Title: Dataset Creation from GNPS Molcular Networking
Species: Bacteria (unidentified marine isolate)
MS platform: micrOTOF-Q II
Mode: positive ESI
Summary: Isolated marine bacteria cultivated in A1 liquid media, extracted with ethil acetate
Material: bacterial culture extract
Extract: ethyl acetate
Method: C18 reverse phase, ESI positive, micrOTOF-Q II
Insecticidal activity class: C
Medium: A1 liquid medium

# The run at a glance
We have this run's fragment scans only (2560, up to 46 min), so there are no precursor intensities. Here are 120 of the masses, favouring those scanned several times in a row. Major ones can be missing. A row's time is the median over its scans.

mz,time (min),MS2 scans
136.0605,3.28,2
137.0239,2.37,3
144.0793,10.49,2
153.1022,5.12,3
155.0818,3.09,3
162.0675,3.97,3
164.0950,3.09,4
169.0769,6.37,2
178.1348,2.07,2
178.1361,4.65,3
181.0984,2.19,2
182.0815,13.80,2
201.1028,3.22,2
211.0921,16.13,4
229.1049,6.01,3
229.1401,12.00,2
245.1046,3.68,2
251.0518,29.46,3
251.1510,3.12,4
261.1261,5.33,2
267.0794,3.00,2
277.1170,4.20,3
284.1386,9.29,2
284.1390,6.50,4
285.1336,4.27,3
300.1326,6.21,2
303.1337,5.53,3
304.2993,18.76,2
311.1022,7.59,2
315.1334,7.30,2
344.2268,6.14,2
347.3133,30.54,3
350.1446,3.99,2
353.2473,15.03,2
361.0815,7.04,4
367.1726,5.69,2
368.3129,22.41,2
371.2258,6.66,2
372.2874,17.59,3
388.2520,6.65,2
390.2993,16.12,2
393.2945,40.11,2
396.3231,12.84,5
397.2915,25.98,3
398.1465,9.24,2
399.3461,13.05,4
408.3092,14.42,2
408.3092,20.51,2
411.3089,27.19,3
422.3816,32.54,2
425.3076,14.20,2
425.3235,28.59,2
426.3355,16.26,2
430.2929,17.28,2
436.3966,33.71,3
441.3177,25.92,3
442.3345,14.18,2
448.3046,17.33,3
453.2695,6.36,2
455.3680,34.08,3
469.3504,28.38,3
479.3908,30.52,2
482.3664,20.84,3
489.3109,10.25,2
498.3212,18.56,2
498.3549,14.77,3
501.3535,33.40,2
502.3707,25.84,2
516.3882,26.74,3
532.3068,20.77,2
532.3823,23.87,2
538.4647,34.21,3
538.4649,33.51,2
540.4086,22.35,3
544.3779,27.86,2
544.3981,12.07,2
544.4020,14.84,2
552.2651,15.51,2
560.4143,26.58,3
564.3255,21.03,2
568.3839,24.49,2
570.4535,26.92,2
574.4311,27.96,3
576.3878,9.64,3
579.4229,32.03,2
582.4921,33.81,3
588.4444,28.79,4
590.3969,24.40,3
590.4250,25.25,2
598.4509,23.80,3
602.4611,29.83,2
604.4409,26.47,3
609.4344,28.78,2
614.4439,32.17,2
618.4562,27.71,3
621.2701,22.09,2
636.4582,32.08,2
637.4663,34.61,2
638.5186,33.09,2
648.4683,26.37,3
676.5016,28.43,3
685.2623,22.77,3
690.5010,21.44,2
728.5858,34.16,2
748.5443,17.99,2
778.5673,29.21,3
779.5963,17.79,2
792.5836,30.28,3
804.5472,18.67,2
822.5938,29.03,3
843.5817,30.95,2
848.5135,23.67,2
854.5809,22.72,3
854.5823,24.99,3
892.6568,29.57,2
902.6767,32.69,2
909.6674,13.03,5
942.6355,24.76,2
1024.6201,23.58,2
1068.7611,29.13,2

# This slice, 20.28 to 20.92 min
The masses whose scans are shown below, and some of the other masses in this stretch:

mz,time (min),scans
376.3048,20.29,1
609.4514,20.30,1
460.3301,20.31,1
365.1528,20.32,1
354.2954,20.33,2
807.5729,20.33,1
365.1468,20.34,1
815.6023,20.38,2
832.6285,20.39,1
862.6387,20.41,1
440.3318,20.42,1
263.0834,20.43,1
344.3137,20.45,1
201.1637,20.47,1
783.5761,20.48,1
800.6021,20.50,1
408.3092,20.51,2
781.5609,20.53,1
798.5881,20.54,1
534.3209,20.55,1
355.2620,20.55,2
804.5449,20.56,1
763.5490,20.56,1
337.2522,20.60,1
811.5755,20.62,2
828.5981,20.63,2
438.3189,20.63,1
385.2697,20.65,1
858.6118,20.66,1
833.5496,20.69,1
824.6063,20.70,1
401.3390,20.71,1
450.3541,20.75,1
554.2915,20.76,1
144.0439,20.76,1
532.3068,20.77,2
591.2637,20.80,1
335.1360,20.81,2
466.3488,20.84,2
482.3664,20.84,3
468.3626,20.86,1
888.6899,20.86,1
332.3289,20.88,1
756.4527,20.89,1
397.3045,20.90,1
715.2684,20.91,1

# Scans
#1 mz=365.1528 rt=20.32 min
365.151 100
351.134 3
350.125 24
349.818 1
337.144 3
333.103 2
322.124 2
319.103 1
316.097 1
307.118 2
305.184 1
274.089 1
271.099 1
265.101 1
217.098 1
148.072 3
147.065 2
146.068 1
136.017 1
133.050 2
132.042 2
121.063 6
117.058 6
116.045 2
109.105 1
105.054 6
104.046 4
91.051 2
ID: Tentative formulas, best first: C12H26N2NaO9+ 0.21; C18H25N2O4S+ 0.09. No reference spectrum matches.

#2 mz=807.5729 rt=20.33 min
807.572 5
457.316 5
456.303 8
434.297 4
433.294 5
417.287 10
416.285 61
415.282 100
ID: Ion formula C48H80NaO8+; adduct and structure open. (p = 0.97)

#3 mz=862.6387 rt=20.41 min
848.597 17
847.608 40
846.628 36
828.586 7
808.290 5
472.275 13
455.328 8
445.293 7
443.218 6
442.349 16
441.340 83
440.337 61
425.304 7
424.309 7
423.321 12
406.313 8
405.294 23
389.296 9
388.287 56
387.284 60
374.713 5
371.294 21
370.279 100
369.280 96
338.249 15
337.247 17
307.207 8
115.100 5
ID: Ion formula C50H88NO10+; adduct and structure open. (p = 0.96). Class: Steroids and steroid derivatives. Another ion of the same compound would help confirm this.
Fragment ions: 337.247: C24H33O+; 369.280: C25H37O2+; 371.294: C25H39O2+; 387.284: C25H39O3+; 405.294: C25H41O4+; 423.321: C29H43O2+; 425.304: C28H41O3+; 440.337: C25H46NO5+; 443.218: C29H31O4+; 445.293: C27H41O5+; 455.328: C33H43O+; 828.586: C49H82NO9+

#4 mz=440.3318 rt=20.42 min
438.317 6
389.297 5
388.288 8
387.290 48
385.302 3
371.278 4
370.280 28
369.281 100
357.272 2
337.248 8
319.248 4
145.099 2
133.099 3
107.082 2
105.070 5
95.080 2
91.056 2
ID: Likely formula C25H42O5 ([M+NH4]+, ion C25H46NO5+). (p = 0.94). Class: Steroids and steroid derivatives.
Fragment ions: 105.070: C8H9+; 319.248: C17H35O5+ (C8H11N lost); 337.248: C24H33O+; 369.281: C25H37O2+; 387.290: C25H39O3+ (2 H2O + NH3 lost)
Ranked candidates for C25H42O5 [M+NH4]+: Homocholic acid, CC(CCCC(=O)O)C1CCC2C3C(O)CC4CC(O)CCC4(C)C3CC(O)C12C, p=7%; 7-Methyl-cholic acid, CC(CCC(=O)O)C1CCC2C3C(CC(O)C12C)C1(C)CCC(O)CC1CC3(C)O, p=6%; Cholic Acid, Methyl Ester, COC(=O)CCC(C)C1CCC2C3C(O)CC4CC(O)CCC4(C)C3CC(O)C12C, p=6%; COC(=O)CCC(C)C1CC(O)C2C3C(O)CC4CC(O)CCC4(C)C3CCC12C, p=4%; other, p=77%

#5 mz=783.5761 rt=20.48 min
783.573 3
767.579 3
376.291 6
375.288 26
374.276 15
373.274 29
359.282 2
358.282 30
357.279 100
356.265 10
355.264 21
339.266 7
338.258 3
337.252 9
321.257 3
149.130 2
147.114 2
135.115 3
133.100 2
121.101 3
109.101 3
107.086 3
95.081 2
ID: Tentatively CC(CCC(=O)O)C1CCC2C3C(O)CC4CC(OC(=O)CCC(C)C5CCC6C7C(O)CC8CC(O)CCC8(C)C7CC(O)C56C)CCC4(C)C3CCC12C or a related isomer (C48H78O8, [M+H]+). (p = 0.51).
Fragment ions: 337.252: C24H33O+; 339.266: C24H35O+; 355.264: C24H35O2+; 357.279: C24H37O2+; 373.274: C24H37O3+; 375.288: C24H39O3+; 783.573: C48H79O8+ (precursor)
Ranked candidates for C48H78O8 [M+H]+: CC(CCC(=O)O)C1CCC2C3C(O)CC4CC(OC(=O)CCC(C)C5CCC6C7C(O)CC8CC(O)CCC8(C)C7CC(O)C56C)CCC4(C)C3CCC12C, p=35%; CC(CCC(=O)OC1CCC2(C)C(C1)CC(O)C1C2CC(O)C2(C)C(C(C)CCC(=O)O)CCC12)C1CCC2C3CCC4CC(O)CCC4(C)C3CC(O)C12C, p=10%; CC(CCC(=O)OC1CCC2(C)C(C1)CC(O)C1C2CC(O)C2(C)C(C(C)CCC(=O)O)CCC12)C1CCC2C3C(O)CC4CC(O)CCC4(C)C3CCC12C, p=7%; other, p=48%

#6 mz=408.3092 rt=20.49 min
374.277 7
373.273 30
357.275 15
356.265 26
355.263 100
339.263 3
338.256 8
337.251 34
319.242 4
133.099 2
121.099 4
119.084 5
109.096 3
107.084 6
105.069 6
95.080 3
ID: Likely formula C24H38O4 ([M+NH4]+, ion C24H42NO4+). (p = 0.99). Class: Steroids and steroid derivatives.
Fragment ions: 105.069: C8H9+; 107.084: C8H11+; 119.084: C9H11+; 337.251: C24H33O+; 355.263: C24H35O2+ (2 H2O + NH3 lost); 373.273: C24H37O3+ (H2O + NH3 lost)

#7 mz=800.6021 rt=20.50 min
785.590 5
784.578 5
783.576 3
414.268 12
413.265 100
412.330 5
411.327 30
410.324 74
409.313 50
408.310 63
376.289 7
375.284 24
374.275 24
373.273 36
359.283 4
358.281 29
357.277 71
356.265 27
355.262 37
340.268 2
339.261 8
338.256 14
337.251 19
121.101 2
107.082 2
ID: Elutes with scan 5, and together they fit one molecule, C48H78O8, as [M+H]+ there and [M+NH4]+ here. The ion is then C48H82NO8+.
Fragment ions: 337.251: C24H33O+; 338.256: C16H36NO6+; 355.262: C24H35O2+; 357.277: C24H37O2+; 373.273: C24H37O3+; 375.284: C24H39O3+; 408.310: C24H42NO4+; 410.324: C24H44NO4+; 413.265: C26H37O4+

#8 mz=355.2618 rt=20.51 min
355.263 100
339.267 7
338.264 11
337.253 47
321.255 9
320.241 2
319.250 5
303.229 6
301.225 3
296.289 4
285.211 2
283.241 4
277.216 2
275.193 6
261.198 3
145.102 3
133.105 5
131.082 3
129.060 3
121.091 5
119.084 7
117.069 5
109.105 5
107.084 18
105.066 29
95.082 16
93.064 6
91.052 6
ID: Comes out with scan 6, and together they fit one molecule, C24H38O4, as [M+NH4]+ there and [M+H-2H2O]+ here. The ion is then C24H35O2+.

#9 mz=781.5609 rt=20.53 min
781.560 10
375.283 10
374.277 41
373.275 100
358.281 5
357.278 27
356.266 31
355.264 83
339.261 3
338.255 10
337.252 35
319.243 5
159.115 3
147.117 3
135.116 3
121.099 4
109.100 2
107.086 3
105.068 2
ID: Appears at about the same time as scan 6, and together they fit one molecule, C24H38O4, as [M+NH4]+ there and [2M+H]+ here. So this ion is probably C48H77O8+.
Fragment ions: 337.252: C24H33O+; 355.264: C24H35O2+; 357.278: C24H37O2+; 373.275: C24H37O3+; 781.560: C48H77O8+ (precursor)

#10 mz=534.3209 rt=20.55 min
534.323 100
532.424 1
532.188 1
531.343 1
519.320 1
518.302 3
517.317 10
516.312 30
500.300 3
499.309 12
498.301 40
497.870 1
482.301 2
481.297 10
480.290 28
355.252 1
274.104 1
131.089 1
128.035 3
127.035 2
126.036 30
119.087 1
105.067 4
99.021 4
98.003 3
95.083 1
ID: Ion formula probably C30H48NO5S+. (p = 0.58).
Fragment ions: 126.036: C6H8NS+; 128.035: C5H6NO3+; 480.290: C30H42NO2S+ (3 H2O lost); 481.297: C27H45O5S+ (C3H3N lost); 498.301: C30H44NO3S+ (2 H2O lost); 516.312: C30H46NO4S+ (H2O lost); 534.323: C30H48NO5S+ (precursor)
Ranked candidates for C30H47NO5S [M+H]+: Cc1ncsc1CCOC(=O)CCC(C)C1CCC2C3C(O)CC4CC(O)CCC4(C)C3CC(O)C12C (in silico), p=15%; other, p=85%

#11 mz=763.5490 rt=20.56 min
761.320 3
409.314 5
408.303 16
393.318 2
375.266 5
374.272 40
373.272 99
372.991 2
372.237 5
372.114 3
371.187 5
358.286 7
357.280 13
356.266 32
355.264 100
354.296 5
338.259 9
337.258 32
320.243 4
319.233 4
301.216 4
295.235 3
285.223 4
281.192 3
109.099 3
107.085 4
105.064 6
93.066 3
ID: Likely formula C48H74O7 ([M+H]+, ion C48H75O7+). (p = 0.73). Class: Steroids and steroid derivatives.
Fragment ions: 301.216: C20H29O2+; 337.258: C17H37O6+; 355.264: C24H35O2+; 357.280: C24H37O2+; 371.187: C22H27O5+; 373.272: C24H37O3+; 375.266: C27H35O+; 409.314: C21H45O7+

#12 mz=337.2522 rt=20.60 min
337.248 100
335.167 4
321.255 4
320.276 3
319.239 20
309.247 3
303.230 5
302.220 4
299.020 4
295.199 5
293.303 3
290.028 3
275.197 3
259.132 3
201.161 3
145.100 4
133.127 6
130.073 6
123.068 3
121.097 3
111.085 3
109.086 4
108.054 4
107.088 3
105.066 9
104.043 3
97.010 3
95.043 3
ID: Precursor loses H2O to 319.239. Tentative formulas, best first: C19H33N2O3+ 0.16. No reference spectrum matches.

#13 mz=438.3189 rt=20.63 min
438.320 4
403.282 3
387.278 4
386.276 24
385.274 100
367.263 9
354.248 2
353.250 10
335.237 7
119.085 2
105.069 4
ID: Tentatively COC(=O)CCC(C)C1CCC2C3C(O)CC4CC(=O)CCC4(C)C3CC(O)C12C (C25H40O5, [M+NH4]+). (p = 0.54). Class: Steroids and steroid derivatives.
Fragment ions: 335.237: C24H31O+; 353.250: C24H33O2+; 367.263: C25H35O2+; 385.274: C25H37O3+ (2 H2O + NH3 lost); 438.320: C25H44NO5+ (precursor)
Ranked candidates for C25H40O5 [M+NH4]+: COC(=O)CCC(C)C1CCC2C3C(O)CC4CC(=O)CCC4(C)C3CC(O)C12C, p=54%; other, p=46%

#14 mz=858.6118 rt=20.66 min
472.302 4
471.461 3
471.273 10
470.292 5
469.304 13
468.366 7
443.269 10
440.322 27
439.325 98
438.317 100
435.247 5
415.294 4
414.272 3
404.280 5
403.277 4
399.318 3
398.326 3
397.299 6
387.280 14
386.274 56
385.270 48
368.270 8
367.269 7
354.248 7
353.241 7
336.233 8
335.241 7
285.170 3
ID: Likely formula C25H40O5 ([2M+NH4]+, ion C50H84NO10+). Another ion of the same compound would help confirm this. (p = 0.88).
Fragment ions: 335.241: C17H35O6+; 354.248: C16H36NO7+; 367.269: C18H39O7+; 385.270: C25H37O3+; 404.280: C24H38NO4+; 415.294: C30H39O+; 435.247: C28H35O4+; 439.325: C22H47O8+; 443.269: C34H35+; 468.366: C27H50NO5+; 471.273: C28H39O6+; 472.302: C28H42NO5+

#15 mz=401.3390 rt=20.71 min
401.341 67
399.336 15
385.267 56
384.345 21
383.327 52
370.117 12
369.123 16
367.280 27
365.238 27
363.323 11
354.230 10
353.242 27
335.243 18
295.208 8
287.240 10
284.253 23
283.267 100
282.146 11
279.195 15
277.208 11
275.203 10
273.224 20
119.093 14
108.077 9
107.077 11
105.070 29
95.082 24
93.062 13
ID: Ion formula probably C27H45O2+. This scan alone may not settle the call. Some main peaks are unassigned, so the spectrum may be mixed.

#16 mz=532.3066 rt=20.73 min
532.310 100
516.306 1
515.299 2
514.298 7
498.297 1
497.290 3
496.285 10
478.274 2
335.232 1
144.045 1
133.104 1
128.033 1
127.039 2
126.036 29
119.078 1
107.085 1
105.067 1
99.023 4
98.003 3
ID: Precursor loses H2O to 514.298, 2 H2O to 496.285. Tentative formulas, best first: C28H47NNaO5S+ 0.14. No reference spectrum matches.

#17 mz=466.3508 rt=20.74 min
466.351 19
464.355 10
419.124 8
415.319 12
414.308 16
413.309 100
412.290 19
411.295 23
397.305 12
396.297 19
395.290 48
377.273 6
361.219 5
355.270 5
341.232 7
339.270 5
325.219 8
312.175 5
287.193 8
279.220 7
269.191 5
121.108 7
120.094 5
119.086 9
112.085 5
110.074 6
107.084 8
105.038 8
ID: Ion formula probably C27H48NO5+. (p = 0.76).
Fragment ions: 107.084: C8H11+; 119.086: C9H11+; 339.270: C24H35O+; 341.232: C19H33O5+ (C8H15N lost); 395.290: C27H39O2+; 466.351: C27H48NO5+ (precursor)

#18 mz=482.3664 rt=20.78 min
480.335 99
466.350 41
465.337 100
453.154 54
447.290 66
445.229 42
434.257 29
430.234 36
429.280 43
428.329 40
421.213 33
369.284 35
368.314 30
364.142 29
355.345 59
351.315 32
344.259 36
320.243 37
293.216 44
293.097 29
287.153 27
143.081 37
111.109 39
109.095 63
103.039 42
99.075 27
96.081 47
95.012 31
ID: Precursor loses NH3 to 465.337, 3 H2O to 428.329. No formula scored well. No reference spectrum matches.

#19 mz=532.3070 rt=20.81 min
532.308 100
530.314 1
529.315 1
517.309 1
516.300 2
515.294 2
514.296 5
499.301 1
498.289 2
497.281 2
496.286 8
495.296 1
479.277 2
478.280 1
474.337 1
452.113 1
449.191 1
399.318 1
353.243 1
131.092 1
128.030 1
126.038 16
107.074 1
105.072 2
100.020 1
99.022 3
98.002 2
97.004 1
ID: Precursor loses H2O to 514.296, 2 H2O to 496.286. No formula scored well. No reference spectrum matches.

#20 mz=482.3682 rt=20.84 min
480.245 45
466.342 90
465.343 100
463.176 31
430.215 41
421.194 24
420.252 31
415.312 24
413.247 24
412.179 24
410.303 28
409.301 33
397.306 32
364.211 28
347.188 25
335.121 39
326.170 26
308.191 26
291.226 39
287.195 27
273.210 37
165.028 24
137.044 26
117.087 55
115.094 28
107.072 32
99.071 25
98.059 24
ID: Precursor loses NH3 to 465.343. No formula scored well. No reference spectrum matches.

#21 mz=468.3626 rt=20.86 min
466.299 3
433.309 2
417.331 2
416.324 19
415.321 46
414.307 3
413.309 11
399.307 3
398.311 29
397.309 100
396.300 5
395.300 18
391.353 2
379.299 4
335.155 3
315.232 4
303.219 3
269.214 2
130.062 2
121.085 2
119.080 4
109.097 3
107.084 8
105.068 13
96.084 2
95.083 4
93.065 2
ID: Ion formula probably C27H50NO5+. This scan alone may not settle the call. (p = 0.71).
Fragment ions: 95.083: C7H11+; 105.068: C8H9+; 107.084: C8H11+; 379.299: C27H39O+; 397.309: C27H41O2+; 415.321: C27H43O3+ (2 H2O + NH3 lost)

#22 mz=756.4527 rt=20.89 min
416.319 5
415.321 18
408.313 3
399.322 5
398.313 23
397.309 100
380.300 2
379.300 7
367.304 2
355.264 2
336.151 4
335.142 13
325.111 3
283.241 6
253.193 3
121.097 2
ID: Tentatively Melongoside F, CC1CCC2(OC1)OC1CC3C4CC=C5CC(OC6OC(CO)C(O)C(O)C6OC6OC(CO)C(O)C(O)C6O)CCC5(C)C4CCC3(C)C1C2C or a related isomer (C39H62O13, [M+NH4]+). (p = 0.51). Class: Steroids and steroid derivatives.
Fragment ions: 283.241: C21H31+; 335.142: C25H19O+; 397.309: C27H41O2+; 399.322: C27H43O2+; 416.319: C26H42NO3+
Ranked candidates for C39H62O13 [M+NH4]+: Melongoside F, CC1CCC2(OC1)OC1CC3C4CC=C5CC(OC6OC(CO)C(O)C(O)C6OC6OC(CO)C(O)C(O)C6O)CCC5(C)C4CCC3(C)C1C2C, p=28%; Funkioside C, CC1CCC2(OC1)OC1CC3C4CC=C5CC(OC6OC(CO)C(OC7OC(CO)C(O)C(O)C7O)C(O)C6O)CCC5(C)C4CCC3(C)C1C2C, p=25%; CC1CCC2(OC1)OC1CC3C4CC=C5CC(OC6OC(CO)C(O)C(OC7OC(CO)C(O)C(O)C7O)C6O)CCC5(C)C4CCC3(C)C1C2C, p=18%; other, p=29%

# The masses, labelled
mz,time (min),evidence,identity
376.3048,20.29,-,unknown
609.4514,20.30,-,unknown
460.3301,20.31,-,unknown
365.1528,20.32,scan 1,unknown
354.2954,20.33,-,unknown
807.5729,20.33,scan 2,C48H80NaO8+
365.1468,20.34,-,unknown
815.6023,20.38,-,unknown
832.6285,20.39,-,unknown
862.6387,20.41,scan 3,probably C50H88NO10+
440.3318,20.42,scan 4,probably C25H42O5 [M+NH4]+
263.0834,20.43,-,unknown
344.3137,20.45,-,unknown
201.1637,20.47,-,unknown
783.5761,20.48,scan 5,"tentatively CC(CCC(=O)O)C1CCC2C3C(O)CC4CC(OC(=O)CCC(C)C5CCC6C7C(O)CC8CC(O)CCC8(C)C7CC(O)C56C)CCC4(C)C3CCC12C or an isomer, C48H78O8 [M+H]+"
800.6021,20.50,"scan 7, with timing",probably [M+NH4]+ of the molecule that gives 783.5761 (C48H78O8)
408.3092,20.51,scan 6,probably C24H38O4 [M+NH4]+
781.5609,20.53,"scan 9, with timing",probably [2M+H]+ of the molecule that gives 408.3092 (C24H38O4)
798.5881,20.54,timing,probably [2M+NH4]+ of the molecule that gives 408.3092 (C24H38O4)
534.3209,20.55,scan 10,tentatively C30H48NO5S+
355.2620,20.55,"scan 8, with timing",probably [M+H-2H2O]+ of the molecule that gives 408.3092 (C24H38O4)
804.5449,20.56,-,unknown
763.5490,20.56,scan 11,probably C48H74O7 [M+H]+
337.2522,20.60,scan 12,unknown
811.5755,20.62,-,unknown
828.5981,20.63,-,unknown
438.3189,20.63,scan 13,"tentatively COC(=O)CCC(C)C1CCC2C3C(O)CC4CC(=O)CCC4(C)C3CC(O)C12C, C25H40O5 [M+NH4]+"
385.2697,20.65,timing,probably [M+H-2H2O]+ of the molecule that gives 438.3189 (C25H40O5)
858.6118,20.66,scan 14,probably C25H40O5 [2M+NH4]+
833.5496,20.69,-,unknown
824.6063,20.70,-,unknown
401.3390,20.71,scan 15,tentatively C27H45O2+ (the spectrum may be mixed)
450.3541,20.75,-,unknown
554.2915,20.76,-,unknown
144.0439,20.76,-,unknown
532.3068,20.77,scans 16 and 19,unknown
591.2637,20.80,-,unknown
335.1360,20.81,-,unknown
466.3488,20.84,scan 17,tentatively C27H48NO5+
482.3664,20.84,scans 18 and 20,unknown
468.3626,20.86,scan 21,tentatively C27H50NO5+
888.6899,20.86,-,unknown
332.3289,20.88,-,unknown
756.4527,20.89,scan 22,"tentatively Melongoside F or an isomer, C39H62O13 [M+NH4]+"
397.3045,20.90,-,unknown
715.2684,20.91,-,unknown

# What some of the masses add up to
- At 20.48 min, 2 masses probably come from one molecule, tentatively CC(CCC(=O)O)C1CCC2C3C(O)CC4CC(OC(=O)CCC(C)C5CCC6C7C(O)CC8CC(O)CCC8(C)C7CC(O)C56C)CCC4(C)C3CCC12C or an isomer (C48H78O8): 783.5761 [M+H]+ and 800.6021 [M+NH4]+.
- At 20.51 min, 4 masses probably come from one molecule, C24H38O4: 408.3092 [M+NH4]+, 355.2620 [M+H-2H2O]+, 781.5609 [2M+H]+ and 798.5881 [2M+NH4]+.
- At 20.63 min, 2 masses probably come from one molecule, tentatively COC(=O)CCC(C)C1CCC2C3C(O)CC4CC(=O)CCC4(C)C3CC(O)C12C (C25H40O5): 438.3189 [M+NH4]+ and 385.2697 [M+H-2H2O]+.